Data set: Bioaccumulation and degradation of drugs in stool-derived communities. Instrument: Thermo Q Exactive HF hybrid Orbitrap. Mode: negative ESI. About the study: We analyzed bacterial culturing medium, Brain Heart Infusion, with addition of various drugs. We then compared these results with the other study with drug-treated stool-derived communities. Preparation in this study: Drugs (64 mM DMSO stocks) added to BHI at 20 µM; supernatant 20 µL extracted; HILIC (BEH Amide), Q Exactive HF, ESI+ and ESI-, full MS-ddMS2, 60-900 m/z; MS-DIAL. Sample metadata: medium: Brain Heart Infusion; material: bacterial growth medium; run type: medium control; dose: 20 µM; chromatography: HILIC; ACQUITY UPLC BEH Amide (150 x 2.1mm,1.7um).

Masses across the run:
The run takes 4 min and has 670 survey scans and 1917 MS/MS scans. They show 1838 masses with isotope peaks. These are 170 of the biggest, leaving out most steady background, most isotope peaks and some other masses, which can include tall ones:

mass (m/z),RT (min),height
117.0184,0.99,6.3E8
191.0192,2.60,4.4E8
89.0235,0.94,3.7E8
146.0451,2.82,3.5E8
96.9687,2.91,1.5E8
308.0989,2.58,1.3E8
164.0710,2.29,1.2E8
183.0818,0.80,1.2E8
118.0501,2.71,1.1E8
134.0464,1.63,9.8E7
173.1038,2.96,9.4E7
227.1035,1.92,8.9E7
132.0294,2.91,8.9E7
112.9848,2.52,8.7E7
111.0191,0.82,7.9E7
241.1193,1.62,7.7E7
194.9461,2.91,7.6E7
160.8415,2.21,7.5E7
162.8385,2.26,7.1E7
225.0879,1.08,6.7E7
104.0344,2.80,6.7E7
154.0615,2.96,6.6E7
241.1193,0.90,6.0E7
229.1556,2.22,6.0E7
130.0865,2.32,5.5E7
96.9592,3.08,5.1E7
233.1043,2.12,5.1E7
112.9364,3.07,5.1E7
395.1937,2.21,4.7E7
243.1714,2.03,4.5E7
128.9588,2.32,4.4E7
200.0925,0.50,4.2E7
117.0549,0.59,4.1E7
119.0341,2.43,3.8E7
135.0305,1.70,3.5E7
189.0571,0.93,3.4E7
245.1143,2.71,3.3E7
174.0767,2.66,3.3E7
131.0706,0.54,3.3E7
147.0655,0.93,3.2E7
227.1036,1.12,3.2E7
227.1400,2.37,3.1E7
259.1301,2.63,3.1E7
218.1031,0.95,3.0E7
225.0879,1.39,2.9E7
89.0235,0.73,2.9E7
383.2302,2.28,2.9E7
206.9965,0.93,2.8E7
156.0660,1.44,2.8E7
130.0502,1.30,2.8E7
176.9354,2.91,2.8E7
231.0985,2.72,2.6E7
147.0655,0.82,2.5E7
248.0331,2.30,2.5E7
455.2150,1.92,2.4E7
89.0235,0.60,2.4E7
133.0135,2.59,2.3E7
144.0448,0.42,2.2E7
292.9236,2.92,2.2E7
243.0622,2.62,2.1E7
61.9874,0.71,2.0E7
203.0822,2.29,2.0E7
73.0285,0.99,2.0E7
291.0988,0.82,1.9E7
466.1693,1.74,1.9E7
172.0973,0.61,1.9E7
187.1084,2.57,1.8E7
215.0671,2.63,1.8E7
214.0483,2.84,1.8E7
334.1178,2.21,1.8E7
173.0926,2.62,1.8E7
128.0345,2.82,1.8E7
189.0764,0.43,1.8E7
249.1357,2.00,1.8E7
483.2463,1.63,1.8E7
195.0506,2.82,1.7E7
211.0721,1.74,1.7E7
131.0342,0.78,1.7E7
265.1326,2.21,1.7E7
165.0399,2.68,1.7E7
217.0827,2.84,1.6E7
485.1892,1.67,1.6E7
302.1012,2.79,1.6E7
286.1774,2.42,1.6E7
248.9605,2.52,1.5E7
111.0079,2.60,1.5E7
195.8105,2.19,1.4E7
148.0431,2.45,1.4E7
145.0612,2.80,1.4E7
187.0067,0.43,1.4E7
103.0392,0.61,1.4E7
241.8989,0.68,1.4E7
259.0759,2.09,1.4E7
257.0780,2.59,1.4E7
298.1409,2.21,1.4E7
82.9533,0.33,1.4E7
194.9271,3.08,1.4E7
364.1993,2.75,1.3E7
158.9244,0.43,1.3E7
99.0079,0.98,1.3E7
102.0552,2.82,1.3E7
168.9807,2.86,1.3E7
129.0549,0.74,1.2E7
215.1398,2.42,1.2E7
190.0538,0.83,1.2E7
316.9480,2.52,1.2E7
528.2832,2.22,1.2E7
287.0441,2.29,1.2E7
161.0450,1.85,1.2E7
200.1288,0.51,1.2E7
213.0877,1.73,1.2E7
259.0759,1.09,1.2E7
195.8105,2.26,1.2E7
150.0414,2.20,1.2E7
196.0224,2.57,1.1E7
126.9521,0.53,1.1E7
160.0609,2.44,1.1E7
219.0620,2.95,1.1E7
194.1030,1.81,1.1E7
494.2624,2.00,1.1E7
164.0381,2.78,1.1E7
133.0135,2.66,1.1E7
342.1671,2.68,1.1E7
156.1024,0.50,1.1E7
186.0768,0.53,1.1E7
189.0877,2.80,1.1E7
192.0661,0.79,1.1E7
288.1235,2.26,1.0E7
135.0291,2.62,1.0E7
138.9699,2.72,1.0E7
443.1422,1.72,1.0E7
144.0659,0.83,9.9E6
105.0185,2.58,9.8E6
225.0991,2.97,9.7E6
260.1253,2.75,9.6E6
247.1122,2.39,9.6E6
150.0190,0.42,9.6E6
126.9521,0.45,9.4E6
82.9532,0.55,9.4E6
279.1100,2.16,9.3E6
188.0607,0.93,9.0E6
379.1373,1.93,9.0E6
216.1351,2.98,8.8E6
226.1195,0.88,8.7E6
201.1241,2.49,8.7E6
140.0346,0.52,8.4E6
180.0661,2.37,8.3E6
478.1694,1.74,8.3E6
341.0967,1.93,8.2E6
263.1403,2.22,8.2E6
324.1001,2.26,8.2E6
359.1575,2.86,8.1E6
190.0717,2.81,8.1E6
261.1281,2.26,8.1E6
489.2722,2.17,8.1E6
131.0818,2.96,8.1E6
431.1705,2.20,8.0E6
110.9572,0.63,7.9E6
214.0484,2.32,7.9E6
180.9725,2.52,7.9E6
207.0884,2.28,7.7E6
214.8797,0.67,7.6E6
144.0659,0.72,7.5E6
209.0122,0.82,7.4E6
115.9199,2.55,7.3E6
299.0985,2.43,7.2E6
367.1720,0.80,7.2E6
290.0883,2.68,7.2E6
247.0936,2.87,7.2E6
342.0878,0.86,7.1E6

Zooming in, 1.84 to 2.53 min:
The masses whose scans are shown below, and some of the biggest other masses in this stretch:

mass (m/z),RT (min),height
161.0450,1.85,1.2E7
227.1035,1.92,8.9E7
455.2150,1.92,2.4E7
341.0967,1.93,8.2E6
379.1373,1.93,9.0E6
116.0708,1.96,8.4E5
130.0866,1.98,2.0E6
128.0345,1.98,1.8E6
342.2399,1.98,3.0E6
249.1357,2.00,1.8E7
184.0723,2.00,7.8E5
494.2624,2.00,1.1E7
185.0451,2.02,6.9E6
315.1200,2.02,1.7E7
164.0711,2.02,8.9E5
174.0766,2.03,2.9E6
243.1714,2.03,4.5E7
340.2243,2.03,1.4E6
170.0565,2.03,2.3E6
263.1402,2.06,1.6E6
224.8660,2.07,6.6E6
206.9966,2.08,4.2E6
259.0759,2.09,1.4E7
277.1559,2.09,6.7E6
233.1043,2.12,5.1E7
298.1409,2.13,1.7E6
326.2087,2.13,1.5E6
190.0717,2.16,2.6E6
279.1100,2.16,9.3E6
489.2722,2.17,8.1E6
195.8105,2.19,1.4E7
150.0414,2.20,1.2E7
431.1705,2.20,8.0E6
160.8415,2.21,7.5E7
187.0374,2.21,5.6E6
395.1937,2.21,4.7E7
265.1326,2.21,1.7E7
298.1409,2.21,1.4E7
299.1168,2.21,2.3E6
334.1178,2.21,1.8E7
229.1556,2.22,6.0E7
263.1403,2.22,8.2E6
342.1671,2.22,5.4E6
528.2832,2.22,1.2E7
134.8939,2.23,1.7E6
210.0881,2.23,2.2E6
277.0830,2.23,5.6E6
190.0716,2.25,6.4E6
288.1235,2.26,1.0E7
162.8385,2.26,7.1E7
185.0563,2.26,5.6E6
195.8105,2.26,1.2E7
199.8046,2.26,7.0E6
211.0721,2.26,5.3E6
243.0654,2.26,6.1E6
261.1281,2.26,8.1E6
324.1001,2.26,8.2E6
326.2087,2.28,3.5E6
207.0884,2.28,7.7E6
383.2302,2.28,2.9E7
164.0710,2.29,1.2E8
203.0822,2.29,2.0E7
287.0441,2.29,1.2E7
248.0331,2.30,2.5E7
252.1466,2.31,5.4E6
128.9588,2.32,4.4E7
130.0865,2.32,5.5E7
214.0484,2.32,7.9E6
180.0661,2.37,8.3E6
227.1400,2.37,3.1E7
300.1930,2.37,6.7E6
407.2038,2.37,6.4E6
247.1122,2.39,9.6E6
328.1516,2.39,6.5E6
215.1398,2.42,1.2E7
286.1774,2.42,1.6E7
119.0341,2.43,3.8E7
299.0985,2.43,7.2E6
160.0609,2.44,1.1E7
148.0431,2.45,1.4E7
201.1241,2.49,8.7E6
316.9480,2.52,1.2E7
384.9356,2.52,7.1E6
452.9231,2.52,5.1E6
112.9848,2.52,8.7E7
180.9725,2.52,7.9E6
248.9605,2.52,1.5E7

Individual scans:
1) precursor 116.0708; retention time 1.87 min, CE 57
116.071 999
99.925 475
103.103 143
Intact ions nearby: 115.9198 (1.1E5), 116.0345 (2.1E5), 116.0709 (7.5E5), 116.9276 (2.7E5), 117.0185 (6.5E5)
Ion formula probably C5H10NO2-. A better scan would help confirm this.

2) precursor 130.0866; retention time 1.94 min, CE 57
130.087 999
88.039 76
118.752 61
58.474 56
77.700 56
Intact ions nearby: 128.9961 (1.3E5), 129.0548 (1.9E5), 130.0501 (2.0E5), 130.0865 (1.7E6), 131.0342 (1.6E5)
Composition C6H12NO2-; not identified further. A better scan would help confirm this.

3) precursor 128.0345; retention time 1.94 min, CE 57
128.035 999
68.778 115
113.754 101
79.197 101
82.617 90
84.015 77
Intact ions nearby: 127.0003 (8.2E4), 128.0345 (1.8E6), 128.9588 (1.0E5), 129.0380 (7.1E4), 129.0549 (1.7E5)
Composition C5H6NO3-; not identified further. A better scan would help confirm this.

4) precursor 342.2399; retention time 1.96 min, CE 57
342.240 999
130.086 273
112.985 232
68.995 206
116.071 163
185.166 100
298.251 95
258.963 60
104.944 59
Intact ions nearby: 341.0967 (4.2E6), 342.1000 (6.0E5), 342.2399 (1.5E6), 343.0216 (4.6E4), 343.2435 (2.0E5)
Ion C17H32N3O4-, likely [M-H]- of C17H33N3O4; structure open.

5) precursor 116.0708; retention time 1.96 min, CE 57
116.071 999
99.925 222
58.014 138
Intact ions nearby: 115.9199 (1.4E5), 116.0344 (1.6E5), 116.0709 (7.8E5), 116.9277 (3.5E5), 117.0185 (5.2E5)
Composition C5H10NO2-; not identified further. A better scan would help confirm this.

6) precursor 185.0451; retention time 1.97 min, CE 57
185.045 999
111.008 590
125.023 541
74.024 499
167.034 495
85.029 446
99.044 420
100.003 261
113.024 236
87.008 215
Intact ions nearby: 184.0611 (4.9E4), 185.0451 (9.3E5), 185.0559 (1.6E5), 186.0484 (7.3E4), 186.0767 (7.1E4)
Ion formula probably C8H9O5-. This spectrum alone may not be enough to confirm it.
Peak formulas, by exact mass: 185.045 C8H9O5- precursor | 167.034 C8H7O4- (H2O lost) | 125.023 C6H5O3- (C2H4O2 lost) | 113.024 C5H5O3- (C3H4O2 lost) | 111.008 C5H3O3- (C3H6O2 lost) | 99.044 C5H7O2- (C3H2O3 lost) | 87.008 C3H3O3- (C5H6O2 lost) | 85.029 C4H5O2- (C4H4O3 lost)

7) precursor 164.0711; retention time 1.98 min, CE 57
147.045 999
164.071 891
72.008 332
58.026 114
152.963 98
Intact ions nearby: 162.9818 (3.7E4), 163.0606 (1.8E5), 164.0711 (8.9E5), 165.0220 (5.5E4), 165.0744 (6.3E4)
Ion C9H10NO2-, likely [M-H]- of C9H11NO2; structure open.
Peak formulas, by exact mass: 164.071 C9H10NO2- precursor | 147.045 C9H7O2- (NH3 lost) | 72.008 C2H2NO2- (C7H8 lost)
Candidates for C9H11NO2 [M-H]-, with the chance of each: Phenylalanine, NC(Cc1ccccc1)C(=O)O (0.16) | something else (0.84)

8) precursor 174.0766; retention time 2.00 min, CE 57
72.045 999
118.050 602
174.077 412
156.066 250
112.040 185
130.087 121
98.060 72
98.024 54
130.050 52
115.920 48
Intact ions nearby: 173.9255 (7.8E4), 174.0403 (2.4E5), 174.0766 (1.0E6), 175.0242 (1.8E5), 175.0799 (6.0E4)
Composition C7H12NO4-; not identified further. Class: Carboxylic acids and derivatives.
Peak formulas, by exact mass: 174.077 C7H12NO4- precursor | 156.066 C7H10NO3- (H2O lost) | 130.087 C6H12NO2- (CO2 lost) | 130.050 C5H8NO3- (C2H4O lost) | 118.050 C4H8NO3- (C3H4O lost) | 112.040 C5H6NO2- (C2H6O2 lost) | 98.060 C5H8NO- (C2H4O3 lost) | 98.024 C4H4NO2- (C3H8O2 lost) | 72.045 C3H6NO- (C4H6O3 lost)

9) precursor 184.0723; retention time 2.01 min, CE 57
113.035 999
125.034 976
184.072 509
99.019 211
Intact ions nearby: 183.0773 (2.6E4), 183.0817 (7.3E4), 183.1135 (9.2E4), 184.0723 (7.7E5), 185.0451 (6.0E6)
Ion C7H10N3O3-, likely [M-H]- of C7H11N3O3; structure open.
Peak formulas, by exact mass: 184.072 C7H10N3O3- precursor | 125.034 C5H5N2O2- (C2H5NO lost) | 113.035 C4H5N2O2- (C3H5NO lost) | 99.019 C3H3N2O2- (C4H7NO lost)
Candidates for C7H11N3O3 [M-H]-, with the chance of each: 3-[(2S)-3,6-dioxopiperazin-2-yl]propanamide, NC(=O)CCC1NC(=O)CNC1=O (in silico) (0.15) | 2-(5-methyl-3,6-dioxopiperazin-2-yl)acetamide, CC1NC(=O)C(CC(N)=O)NC1=O (0.03) | something else (0.82)

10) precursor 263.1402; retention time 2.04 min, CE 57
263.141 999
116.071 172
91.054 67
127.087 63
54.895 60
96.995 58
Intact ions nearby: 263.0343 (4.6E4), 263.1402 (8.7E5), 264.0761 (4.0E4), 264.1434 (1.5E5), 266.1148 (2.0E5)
Likely Phenylalanylvaline, CC(C)C(NC(=O)C(N)Cc1ccccc1)C(=O)O or a close isomer (C14H20N2O3, [M-H]-). Class: Carboxylic acids and derivatives. A better scan would help confirm this.
Peak formulas, by exact mass: 263.141 C14H19N2O3- precursor | 127.087 C6H11N2O- (C8H8O2 lost) | 116.071 C5H10NO2- (C9H9NO lost) | 91.054 C7H7- (C7H12N2O3 lost)

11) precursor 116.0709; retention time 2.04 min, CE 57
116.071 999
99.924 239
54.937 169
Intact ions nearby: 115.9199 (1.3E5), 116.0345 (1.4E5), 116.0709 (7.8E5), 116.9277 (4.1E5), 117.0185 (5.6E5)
Composition C5H10NO2-; not identified further. A better scan would help confirm this.

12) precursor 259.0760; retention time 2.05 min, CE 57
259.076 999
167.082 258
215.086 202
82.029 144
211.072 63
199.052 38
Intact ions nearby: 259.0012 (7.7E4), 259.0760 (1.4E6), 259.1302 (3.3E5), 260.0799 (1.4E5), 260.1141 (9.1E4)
Composition C10H15N2O4S-; not identified further. Class: Carboxylic acids and derivatives.
Peak formulas, by exact mass: 259.076 C10H15N2O4S- precursor | 215.086 C9H15N2O2S- (CO2 lost) | 211.072 C9H11N2O4- (CH4S lost) | 199.052 C8H11N2O2S- (C2H4O2 lost) | 167.082 C8H11N2O2- (C2H4O2S lost) | 82.029 C4H4NO- (C6H11NO3S lost)

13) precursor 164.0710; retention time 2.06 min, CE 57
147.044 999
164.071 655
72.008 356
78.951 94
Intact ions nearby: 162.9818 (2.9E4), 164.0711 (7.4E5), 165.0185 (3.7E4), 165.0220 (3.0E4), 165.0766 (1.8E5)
Ion C9H10NO2-, likely [M-H]- of C9H11NO2; structure open.
Peak formulas, by exact mass: 164.071 C9H10NO2- precursor | 147.044 C9H7O2- (NH3 lost) | 72.008 C2H2NO2- (C7H8 lost)
Candidates for C9H11NO2 [M-H]-, with the chance of each: Phenylalanine, NC(Cc1ccccc1)C(=O)O (0.35) | something else (0.65)

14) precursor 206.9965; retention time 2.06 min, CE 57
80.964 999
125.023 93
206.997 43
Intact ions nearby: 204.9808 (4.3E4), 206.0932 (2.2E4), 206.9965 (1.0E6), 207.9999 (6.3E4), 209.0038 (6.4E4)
Composition C6H7O6S-; not identified further.
Peak formulas, by exact mass: 206.997 C6H7O6S- precursor | 125.023 C6H5O3- (H2O3S lost) | 80.964 HO3S- (C6H6O3 lost)

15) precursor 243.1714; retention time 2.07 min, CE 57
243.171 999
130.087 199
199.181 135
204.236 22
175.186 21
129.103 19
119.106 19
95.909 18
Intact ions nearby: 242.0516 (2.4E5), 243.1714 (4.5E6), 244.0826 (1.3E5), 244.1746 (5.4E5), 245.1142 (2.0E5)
Ion C12H23N2O3-, likely [M-H]- of C12H24N2O3; structure open. Class: Carboxylic acids and derivatives.
Peak formulas, by exact mass: 243.171 C12H23N2O3- precursor | 199.181 C11H23N2O- (CO2 lost) | 130.087 C6H12NO2- (C6H11NO lost) | 129.103 C6H13N2O- (C6H10O2 lost) | 119.106 C6H15O2- (C6H8N2O lost)

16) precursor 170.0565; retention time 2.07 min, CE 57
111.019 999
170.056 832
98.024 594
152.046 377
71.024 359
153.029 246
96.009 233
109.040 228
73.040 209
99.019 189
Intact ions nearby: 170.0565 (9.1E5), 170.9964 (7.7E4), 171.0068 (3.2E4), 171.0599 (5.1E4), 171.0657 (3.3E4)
Composition C6H8N3O3-; not identified further.
Peak formulas, by exact mass: 170.056 C6H8N3O3- precursor | 153.029 C6H5N2O3- (NH3 lost) | 152.046 C6H6N3O2- (H2O lost) | 111.019 C4H3N2O2- (C2H5NO lost) | 109.040 C5H5N2O- (CH3NO2 lost) | 99.019 C3H3N2O2- (C3H5NO lost) | 98.024 C4H4NO2- (C2H4N2O lost) | 96.009 C4H2NO2- (C2H6N2O lost) | 73.040 C2H5N2O- (C4H3NO2 lost) | 71.024 C2H3N2O- (C4H5NO2 lost)

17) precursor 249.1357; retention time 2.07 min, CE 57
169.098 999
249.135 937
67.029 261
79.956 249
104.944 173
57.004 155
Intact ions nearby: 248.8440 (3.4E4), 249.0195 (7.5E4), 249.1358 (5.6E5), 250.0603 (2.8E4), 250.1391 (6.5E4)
Ion C12H17N4O2-, likely [M-H]- of C12H18N4O2; structure open. Class: Carboxylic acids and derivatives.
Peak formulas, by exact mass: 249.135 C12H17N4O2- precursor | 169.098 C8H13N2O2- (C4H4N2 lost) | 67.029 C3H3N2- (C9H14N2O2 lost)
Candidates for C12H18N4O2 [M-H]-, with the chance of each: Cyclo(histidyl-leucyl), CC(C)CC1NC(=O)C(Cc2cnc[nH]2)NC1=O (0.46) | 3-tert-butyl-6-(1H-imidazol-5-ylmethyl)piperazine-2,5-dione, CC(C)(C)C1NC(=O)C(Cc2cnc[nH]2)NC1=O (0.08) | 3-butyl-6-(1H-imidazol-5-ylmethyl)piperazine-2,5-dione, CCCCC1NC(=O)C(Cc2cnc[nH]2)NC1=O (0.04) | something else (0.42)

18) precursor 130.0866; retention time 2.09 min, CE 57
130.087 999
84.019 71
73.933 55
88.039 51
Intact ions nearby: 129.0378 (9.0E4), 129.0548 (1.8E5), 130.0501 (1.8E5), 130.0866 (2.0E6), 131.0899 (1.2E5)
Ion formula probably C6H12NO2-.

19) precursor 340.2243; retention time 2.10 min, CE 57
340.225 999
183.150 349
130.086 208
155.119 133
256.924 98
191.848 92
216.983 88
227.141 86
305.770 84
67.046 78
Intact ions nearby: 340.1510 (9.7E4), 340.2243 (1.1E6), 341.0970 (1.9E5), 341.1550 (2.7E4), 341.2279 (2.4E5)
[M-H]- of C17H31N3O4; a weak lead is diprotin A, CCC(C)C(N)C(=O)N1CCCC1C(=O)NC(C(=O)O)C(C)CC or something close to it.
Peak formulas, by exact mass: 340.225 C17H30N3O4- precursor | 183.150 C10H19N2O- (C7H11NO3 lost) | 155.119 C8H15N2O- (C9H15NO3 lost) | 130.086 C6H12NO2-

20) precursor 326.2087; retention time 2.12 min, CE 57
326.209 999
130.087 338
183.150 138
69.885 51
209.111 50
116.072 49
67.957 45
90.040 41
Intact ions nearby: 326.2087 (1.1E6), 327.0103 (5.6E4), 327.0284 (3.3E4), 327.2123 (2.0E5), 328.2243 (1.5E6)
Ion C16H28N3O4-, likely [M-H]- of C16H29N3O4; structure open.
Peak formulas, by exact mass: 326.209 C16H28N3O4- precursor | 183.150 C10H19N2O- (C6H9NO3 lost) | 130.087 C6H12NO2- (C10H16N2O2 lost) | 116.072 C5H10NO2-
Candidates for C16H29N3O4 [M-H]-, with the chance of each: Diprotin B, CC(C)CC(NC(=O)C1CCCN1C(=O)C(N)C(C)C)C(=O)O (0.11) | CCC(C)C(NC(=O)C1CCCN1C(=O)C(N)C(C)C)C(=O)O (0.04) | something else (0.85)

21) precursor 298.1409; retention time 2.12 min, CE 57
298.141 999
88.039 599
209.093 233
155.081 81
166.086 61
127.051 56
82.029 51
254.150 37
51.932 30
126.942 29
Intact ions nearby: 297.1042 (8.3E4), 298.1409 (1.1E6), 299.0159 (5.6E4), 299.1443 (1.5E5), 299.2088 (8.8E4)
Composition C13H20N3O5-; not identified further.
Peak formulas, by exact mass: 298.141 C13H20N3O5- precursor | 254.150 C12H20N3O3- (CO2 lost) | 209.093 C10H13N2O3- (C3H7NO2 lost) | 166.086 C9H12NO2- (C4H8N2O3 lost) | 155.081 C7H11N2O2- (C6H9NO3 lost) | 127.051 C5H7N2O2- (C8H13NO3 lost) | 88.039 C3H6NO2- | 82.029 C4H4NO-

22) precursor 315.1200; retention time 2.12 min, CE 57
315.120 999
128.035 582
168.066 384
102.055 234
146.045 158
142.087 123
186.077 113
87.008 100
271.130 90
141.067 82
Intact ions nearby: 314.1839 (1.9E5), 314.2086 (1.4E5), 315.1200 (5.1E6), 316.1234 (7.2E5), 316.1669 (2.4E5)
Composition C13H19N2O7-; not identified further. Class: Carboxylic acids and derivatives.
Peak formulas, by exact mass: 315.120 C13H19N2O7- precursor | 271.130 C12H19N2O5- (CO2 lost) | 186.077 C8H12NO4- (C5H7NO3 lost) | 168.066 C8H10NO3- (C5H9NO4 lost) | 146.045 C5H8NO4- (C8H11NO3 lost) | 142.087 C7H12NO2- (C6H7NO5 lost) | 141.067 C6H9N2O2- (C7H10O5 lost) | 128.035 C5H6NO3- (C8H13NO4 lost) | 102.055 C4H8NO2- | 87.008 C3H3O3-

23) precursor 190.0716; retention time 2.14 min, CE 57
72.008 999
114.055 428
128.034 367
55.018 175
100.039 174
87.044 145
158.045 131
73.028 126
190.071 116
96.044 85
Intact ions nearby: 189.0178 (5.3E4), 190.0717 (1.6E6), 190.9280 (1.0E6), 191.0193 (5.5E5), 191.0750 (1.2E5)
Ion C7H12NO5-, likely [M-H]- of C7H13NO5; structure open. Class: Carboxylic acids and derivatives.
Peak formulas, by exact mass: 190.071 C7H12NO5- precursor | 158.045 C6H8NO4- (CH4O lost) | 128.034 C5H6NO3- (C2H6O2 lost) | 114.055 C5H8NO2- (C2H4O3 lost) | 100.039 C4H6NO2- (C3H6O3 lost) | 96.044 C5H6NO- (C2H6O4 lost) | 87.044 C4H7O2- (C3H5NO3 lost) | 73.028 C3H5O2- (C4H7NO3 lost) | 72.008 C2H2NO2- (C5H10O3 lost) | 55.018 C3H3O- (C4H9NO4 lost)
Candidates for C7H13NO5 [M-H]-, with the chance of each: COC(=O)C(C)NC(CO)C(=O)O (in silico) (0.07) | COC(=O)C(CO)NC(C)C(=O)O (in silico) (0.03) | something else (0.90)

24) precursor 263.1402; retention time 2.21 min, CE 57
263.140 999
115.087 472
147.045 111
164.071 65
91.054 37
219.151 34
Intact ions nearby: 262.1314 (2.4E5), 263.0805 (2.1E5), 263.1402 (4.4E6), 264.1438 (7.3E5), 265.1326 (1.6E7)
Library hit: Valylphenylalanine; C14H20N2O3; [M-H]-; CC(C)C(N)C(=O)NC(Cc1ccccc1)C(=O)O.
Peak formulas, by exact mass: 263.140 C14H19N2O3- precursor | 219.151 C13H19N2O- (CO2 lost) | 164.071 C9H10NO2- (C5H9NO lost) | 147.045 C9H7O2- (C5H12N2O lost) | 115.087 C5H11N2O- (C9H8O2 lost) | 91.054 C7H7- (C7H12N2O3 lost)

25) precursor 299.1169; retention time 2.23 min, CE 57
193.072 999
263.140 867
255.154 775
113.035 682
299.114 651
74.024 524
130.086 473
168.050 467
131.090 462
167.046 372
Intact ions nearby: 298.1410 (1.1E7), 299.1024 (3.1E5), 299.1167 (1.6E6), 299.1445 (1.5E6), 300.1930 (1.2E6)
Appears at about the same time as scan 24, and together they fit one molecule, C14H20N2O3, as [M-H]- there and [M+Cl]- here. Valylphenylalanine, CC(C)C(N)C(=O)NC(Cc1ccccc1)C(=O)O or a close isomer (C14H20N2O3, [M+Cl]-). Class: Carboxylic acids and derivatives. This ion alone may not settle the call.
Peak formulas, by exact mass: 299.114 C14H20ClN2O3- precursor | 263.140 C14H19N2O3- (HCl lost) | 193.072 C7H14ClN2O2- (C7H6O lost) | 130.086 C6H12NO2- (C8H8ClNO lost) | 113.035 C4H5N2O2- (C10H15ClO lost) | 74.024 C2H4NO2-

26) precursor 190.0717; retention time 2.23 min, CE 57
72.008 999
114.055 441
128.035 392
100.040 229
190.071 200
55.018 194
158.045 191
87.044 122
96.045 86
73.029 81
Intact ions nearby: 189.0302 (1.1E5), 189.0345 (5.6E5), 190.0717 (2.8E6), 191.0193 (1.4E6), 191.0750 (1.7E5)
Ion C7H12NO5-, likely [M-H]- of C7H13NO5; structure open. Class: Carboxylic acids and derivatives.
Peak formulas, by exact mass: 190.071 C7H12NO5- precursor | 158.045 C6H8NO4- (CH4O lost) | 128.035 C5H6NO3- (C2H6O2 lost) | 114.055 C5H8NO2- (C2H4O3 lost) | 100.040 C4H6NO2- (C3H6O3 lost) | 96.045 C5H6NO- (C2H6O4 lost) | 87.044 C4H7O2- (C3H5NO3 lost) | 73.029 C3H5O2- (C4H7NO3 lost) | 72.008 C2H2NO2- (C5H10O3 lost) | 55.018 C3H3O- (C4H9NO4 lost)
Candidates for C7H13NO5 [M-H]-, with the chance of each: COC(=O)C(C)NC(CO)C(=O)O (in silico) (0.07) | COC(=O)C(CO)NC(C)C(=O)O (in silico) (0.03) | something else (0.90)

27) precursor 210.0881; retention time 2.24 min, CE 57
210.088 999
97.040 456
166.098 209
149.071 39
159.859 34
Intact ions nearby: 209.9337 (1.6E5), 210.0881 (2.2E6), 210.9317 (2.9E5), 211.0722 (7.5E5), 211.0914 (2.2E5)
Composition C9H12N3O3-; not identified further.
Peak formulas, by exact mass: 210.088 C9H12N3O3- precursor | 166.098 C8H12N3O- (CO2 lost) | 149.071 C8H9N2O- (CH3NO2 lost) | 97.040 C4H5N2O- (C5H7NO2 lost)

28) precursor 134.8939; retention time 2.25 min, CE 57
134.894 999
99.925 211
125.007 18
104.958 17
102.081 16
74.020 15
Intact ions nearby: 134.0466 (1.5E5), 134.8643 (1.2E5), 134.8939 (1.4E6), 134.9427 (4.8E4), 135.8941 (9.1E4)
Likely inorganic or metal-containing ion.

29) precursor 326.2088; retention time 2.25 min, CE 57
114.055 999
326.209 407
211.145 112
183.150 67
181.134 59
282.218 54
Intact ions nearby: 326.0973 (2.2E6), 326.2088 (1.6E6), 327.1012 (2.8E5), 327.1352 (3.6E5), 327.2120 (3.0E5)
Ion C16H28N3O4-, likely [M-H]- of C16H29N3O4; structure open. Class: Carboxylic acids and derivatives.
Peak formulas, by exact mass: 326.209 C16H28N3O4- precursor | 282.218 C15H28N3O2- (CO2 lost) | 211.145 C11H19N2O2- (C5H9NO2 lost) | 183.150 C10H19N2O- (C6H9NO3 lost) | 181.134 C10H17N2O- (C6H11NO3 lost) | 114.055 C5H8NO2-

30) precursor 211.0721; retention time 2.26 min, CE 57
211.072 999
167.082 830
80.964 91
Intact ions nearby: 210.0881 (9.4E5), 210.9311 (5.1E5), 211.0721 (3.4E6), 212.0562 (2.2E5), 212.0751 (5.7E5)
Ion C9H11N2O4-, likely [M-H]- of C9H12N2O4; structure open.
Peak formulas, by exact mass: 211.072 C9H11N2O4- precursor | 167.082 C8H11N2O2- (CO2 lost)

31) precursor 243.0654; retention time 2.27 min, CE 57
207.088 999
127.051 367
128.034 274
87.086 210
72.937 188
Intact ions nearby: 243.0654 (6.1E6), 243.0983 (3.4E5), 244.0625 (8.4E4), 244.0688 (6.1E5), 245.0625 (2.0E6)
Ion C9H12ClN4O2-, likely [M+Cl]- of C9H12N4O2; structure open. Class: Carboxylic acids and derivatives. This ion alone may not settle the call.
Peak formulas, by exact mass: 207.088 C9H11N4O2- (HCl lost) | 127.051 C5H7N2O2- (C4H5ClN2 lost)

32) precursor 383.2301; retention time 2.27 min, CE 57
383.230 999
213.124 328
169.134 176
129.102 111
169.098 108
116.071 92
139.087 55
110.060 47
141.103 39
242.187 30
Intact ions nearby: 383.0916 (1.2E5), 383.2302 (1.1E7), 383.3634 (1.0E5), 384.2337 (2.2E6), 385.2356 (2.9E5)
Composition C18H31N4O5-; not identified further. Class: Polypeptides.
Peak formulas, by exact mass: 383.230 C18H31N4O5- precursor | 242.187 C12H24N3O2- (C6H7NO3 lost) | 213.124 C10H17N2O3- (C8H14N2O2 lost) | 169.134 C9H17N2O- | 169.098 C8H13N2O2- | 141.103 C7H13N2O- | 139.087 C7H11N2O- | 129.102 C6H13N2O- | 116.071 C5H10NO2- | 110.060 C6H8NO-

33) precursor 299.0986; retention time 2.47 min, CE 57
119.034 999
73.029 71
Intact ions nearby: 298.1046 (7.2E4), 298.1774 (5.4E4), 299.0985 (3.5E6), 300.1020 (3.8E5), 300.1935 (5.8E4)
Ion formula probably C10H19O10-. This ion alone may not settle the call.
Peak formulas, by exact mass: 119.034 C4H7O4- (C6H12O6 lost) | 73.029 C3H5O2-

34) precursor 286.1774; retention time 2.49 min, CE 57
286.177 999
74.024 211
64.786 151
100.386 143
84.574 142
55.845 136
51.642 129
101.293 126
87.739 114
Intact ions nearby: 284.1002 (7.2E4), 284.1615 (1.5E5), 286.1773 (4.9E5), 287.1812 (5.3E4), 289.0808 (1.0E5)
Composition C13H24N3O4-; not identified further. Possibly formed in the source.

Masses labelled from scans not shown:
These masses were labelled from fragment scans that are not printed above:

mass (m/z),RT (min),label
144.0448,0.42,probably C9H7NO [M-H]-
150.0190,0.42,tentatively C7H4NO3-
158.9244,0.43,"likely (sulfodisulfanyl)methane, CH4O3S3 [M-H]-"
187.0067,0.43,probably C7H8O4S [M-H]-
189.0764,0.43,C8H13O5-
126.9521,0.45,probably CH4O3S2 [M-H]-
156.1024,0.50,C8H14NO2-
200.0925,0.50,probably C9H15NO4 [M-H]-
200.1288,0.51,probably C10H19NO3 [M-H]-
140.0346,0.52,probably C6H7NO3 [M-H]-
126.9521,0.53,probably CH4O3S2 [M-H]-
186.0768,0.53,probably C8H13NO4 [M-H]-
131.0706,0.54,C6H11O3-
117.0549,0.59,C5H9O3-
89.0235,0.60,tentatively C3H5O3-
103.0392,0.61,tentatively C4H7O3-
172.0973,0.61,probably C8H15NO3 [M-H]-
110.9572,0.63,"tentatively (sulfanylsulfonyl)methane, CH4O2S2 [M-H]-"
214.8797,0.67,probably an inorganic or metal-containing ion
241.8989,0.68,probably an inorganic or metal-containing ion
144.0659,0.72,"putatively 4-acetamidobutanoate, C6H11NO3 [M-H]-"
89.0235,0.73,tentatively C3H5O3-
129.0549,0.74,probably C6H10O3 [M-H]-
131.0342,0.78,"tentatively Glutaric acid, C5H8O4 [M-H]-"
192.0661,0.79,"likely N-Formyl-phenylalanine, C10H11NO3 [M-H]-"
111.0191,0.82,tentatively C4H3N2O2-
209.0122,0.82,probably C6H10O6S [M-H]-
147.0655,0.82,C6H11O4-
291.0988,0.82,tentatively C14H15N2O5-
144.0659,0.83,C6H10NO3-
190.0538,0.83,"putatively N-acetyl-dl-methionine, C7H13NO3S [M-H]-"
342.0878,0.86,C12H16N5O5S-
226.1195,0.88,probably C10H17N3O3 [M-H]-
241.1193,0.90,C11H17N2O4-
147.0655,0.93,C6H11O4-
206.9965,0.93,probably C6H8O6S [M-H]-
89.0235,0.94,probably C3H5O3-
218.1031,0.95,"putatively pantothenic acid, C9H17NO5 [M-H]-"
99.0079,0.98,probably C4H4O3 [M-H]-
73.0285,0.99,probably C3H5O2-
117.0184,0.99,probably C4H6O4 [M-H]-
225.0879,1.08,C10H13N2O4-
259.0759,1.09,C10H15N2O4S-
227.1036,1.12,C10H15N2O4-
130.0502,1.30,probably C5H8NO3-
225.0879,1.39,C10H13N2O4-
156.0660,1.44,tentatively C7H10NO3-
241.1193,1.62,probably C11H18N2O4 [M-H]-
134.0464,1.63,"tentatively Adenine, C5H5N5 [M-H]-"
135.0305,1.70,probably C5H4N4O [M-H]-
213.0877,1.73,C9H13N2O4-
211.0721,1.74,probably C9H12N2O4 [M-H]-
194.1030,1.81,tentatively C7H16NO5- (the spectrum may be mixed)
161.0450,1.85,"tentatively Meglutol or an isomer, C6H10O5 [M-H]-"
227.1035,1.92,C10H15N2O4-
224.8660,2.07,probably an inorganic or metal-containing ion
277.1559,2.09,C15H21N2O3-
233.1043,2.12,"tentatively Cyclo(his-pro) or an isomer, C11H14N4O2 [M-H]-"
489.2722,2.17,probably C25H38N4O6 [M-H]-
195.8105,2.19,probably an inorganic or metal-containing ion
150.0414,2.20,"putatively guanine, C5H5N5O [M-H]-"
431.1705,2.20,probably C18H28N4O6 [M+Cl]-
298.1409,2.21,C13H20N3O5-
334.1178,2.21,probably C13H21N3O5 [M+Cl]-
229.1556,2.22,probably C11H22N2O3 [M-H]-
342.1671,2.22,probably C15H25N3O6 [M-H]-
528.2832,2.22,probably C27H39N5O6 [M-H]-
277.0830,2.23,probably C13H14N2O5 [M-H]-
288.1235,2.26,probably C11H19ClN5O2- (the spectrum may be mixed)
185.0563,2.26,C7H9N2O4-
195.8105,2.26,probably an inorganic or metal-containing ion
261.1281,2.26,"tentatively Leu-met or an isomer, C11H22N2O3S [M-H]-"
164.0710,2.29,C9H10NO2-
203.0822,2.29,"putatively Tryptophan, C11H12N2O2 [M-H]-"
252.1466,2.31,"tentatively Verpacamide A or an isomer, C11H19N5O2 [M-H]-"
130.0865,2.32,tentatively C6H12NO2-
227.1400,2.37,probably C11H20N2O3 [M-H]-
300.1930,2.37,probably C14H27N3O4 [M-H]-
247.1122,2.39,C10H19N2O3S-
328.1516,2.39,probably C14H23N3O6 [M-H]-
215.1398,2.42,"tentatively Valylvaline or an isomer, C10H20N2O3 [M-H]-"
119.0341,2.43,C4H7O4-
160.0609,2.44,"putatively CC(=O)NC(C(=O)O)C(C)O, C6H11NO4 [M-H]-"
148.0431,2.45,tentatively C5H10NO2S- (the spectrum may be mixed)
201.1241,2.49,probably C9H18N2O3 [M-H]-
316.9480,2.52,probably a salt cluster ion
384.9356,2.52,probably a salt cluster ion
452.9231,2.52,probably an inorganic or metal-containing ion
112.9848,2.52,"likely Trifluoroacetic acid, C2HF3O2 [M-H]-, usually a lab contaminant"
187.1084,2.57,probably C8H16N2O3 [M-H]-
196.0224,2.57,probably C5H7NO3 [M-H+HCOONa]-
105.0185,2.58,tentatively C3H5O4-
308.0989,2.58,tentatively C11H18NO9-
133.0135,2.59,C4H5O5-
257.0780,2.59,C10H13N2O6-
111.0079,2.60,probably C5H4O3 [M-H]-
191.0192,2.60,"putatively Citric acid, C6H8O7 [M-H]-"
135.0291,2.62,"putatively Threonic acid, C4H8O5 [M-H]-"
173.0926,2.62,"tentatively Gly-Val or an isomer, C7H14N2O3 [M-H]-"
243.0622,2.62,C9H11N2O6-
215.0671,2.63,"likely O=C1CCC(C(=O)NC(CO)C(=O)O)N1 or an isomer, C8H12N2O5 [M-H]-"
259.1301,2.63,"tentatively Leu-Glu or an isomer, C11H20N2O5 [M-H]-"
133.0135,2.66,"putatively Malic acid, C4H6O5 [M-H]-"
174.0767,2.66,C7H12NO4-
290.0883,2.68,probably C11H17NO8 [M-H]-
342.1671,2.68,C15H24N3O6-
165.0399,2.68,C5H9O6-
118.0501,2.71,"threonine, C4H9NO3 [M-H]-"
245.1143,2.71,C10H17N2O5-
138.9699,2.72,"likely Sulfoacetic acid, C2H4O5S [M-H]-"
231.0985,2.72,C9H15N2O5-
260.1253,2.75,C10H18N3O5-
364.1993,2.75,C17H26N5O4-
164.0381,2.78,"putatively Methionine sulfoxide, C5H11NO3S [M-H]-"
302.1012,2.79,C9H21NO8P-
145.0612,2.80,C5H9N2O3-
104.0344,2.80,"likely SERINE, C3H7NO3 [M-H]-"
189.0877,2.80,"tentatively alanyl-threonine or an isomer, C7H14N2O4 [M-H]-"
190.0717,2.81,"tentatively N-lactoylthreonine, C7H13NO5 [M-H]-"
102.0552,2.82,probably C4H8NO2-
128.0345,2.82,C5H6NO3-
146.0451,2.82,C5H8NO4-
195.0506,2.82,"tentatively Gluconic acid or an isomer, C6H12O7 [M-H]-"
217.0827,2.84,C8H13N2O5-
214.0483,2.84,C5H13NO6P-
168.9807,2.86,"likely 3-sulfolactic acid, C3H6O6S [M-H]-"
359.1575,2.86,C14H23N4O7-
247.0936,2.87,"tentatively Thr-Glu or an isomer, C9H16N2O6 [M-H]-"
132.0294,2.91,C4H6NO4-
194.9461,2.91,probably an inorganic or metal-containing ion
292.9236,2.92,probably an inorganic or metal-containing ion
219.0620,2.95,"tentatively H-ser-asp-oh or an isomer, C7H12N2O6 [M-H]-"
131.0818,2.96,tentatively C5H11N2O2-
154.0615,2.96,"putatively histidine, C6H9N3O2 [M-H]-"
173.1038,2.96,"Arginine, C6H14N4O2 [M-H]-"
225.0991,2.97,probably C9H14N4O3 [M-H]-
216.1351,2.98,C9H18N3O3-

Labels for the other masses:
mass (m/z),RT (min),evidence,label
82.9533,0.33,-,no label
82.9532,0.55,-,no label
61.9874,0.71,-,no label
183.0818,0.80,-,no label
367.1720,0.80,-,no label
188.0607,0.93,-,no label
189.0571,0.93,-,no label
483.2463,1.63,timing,probably [2M-H]- of the molecule that gives 241.1193 (C11H18N2O4)
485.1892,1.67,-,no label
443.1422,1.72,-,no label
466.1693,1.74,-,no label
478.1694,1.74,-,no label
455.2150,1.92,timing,probably [2M-H]- of the molecule that gives 227.1035 (C10H16N2O4)
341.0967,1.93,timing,probably [M+CF3COO]- of the molecule that gives 227.1035 (C10H16N2O4)
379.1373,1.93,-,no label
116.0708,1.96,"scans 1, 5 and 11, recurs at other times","tentatively C5H10NO2- (perhaps background, or a peak's tail)"
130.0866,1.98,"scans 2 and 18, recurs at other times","probably C6H12NO2- (perhaps background, or a peak's tail)"
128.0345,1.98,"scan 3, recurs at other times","probably C5H6NO3- (perhaps background, or a peak's tail)"
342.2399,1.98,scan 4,probably C17H33N3O4 [M-H]-
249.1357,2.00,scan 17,probably C12H18N4O2 [M-H]-
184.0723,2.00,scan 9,probably C7H11N3O3 [M-H]-
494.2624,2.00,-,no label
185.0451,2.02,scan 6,tentatively C8H9O5-
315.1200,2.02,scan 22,C13H19N2O7-
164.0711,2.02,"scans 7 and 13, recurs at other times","probably C9H11NO2 [M-H]- (perhaps background, or a peak's tail)"
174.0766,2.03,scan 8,C7H12NO4-
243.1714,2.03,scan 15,probably C12H24N2O3 [M-H]-
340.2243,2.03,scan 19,"tentatively diprotin A or an isomer, C17H31N3O4 [M-H]-"
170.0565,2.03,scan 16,C6H8N3O3-
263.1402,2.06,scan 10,"likely Phenylalanylvaline or an isomer, C14H20N2O3 [M-H]-"
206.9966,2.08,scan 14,C6H7O6S-
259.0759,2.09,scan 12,C10H15N2O4S-
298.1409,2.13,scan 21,C13H20N3O5-
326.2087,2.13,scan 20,probably C16H29N3O4 [M-H]-
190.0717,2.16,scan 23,probably C7H13NO5 [M-H]-
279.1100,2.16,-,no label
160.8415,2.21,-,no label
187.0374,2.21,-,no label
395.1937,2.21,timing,probably [M-H]- of the molecule that gives 431.1705 (C18H28N4O6)
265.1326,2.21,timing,probably [M+Cl]- of the molecule that gives 229.1556 (C11H22N2O3)
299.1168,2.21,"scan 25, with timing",probably [M+Cl]- of the molecule that gives 263.1403 (putatively Valylphenylalanine)
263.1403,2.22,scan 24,"putatively Valylphenylalanine, C14H20N2O3 [M-H]-"
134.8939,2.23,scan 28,probably an inorganic or metal-containing ion
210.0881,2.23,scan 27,C9H12N3O3-
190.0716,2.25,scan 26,probably C7H13NO5 [M-H]-
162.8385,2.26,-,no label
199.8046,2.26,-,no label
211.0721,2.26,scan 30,probably C9H12N2O4 [M-H]-
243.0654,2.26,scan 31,probably C9H12N4O2 [M+Cl]-
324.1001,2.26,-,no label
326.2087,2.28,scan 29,probably C16H29N3O4 [M-H]-
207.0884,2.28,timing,probably [M-H]- of the molecule that gives 243.0654 (C9H12N4O2)
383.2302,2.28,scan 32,C18H31N4O5-
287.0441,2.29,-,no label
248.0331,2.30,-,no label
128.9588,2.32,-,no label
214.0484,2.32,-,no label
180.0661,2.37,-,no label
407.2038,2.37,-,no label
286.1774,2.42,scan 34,probably C13H24N3O4-
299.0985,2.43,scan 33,tentatively C10H19O10-
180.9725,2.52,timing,"probably [M-H+HCOONa]- of the molecule that gives 112.9848 (likely Trifluoroacetic acid), usually a lab contaminant"
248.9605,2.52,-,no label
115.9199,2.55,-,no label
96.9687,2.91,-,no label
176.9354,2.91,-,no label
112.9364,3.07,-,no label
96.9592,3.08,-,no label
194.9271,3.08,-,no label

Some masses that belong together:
- At 1.62 min, 2 masses probably come from one molecule, C11H18N2O4: 241.1193 [M-H]- and 483.2463 [2M-H]-.
- At 1.92 min, 3 masses probably come from one molecule, C10H16N2O4: 227.1035 [M-H]-, 341.0967 [M+CF3COO]- and 455.2150 [2M-H]-.
- At 2.20 min, 2 masses probably come from one molecule, C18H28N4O6: 431.1705 [M+Cl]- and 395.1937 [M-H]-.
- At 2.22 min, 2 masses probably come from one molecule, putatively Valylphenylalanine (C14H20N2O3): 263.1403 [M-H]- and 299.1168 [M+Cl]-.
- At 2.22 min, 2 masses probably come from one molecule, C11H22N2O3: 229.1556 [M-H]- and 265.1326 [M+Cl]-.
- At 2.26 min, 2 masses probably come from one molecule, C9H12N4O2: 243.0654 [M+Cl]- and 207.0884 [M-H]-.
- At 2.52 min, 2 masses probably come from one molecule, likely Trifluoroacetic acid (C2HF3O2), usually a lab contaminant: 112.9848 [M-H]- and 180.9725 [M-H+HCOONa]-.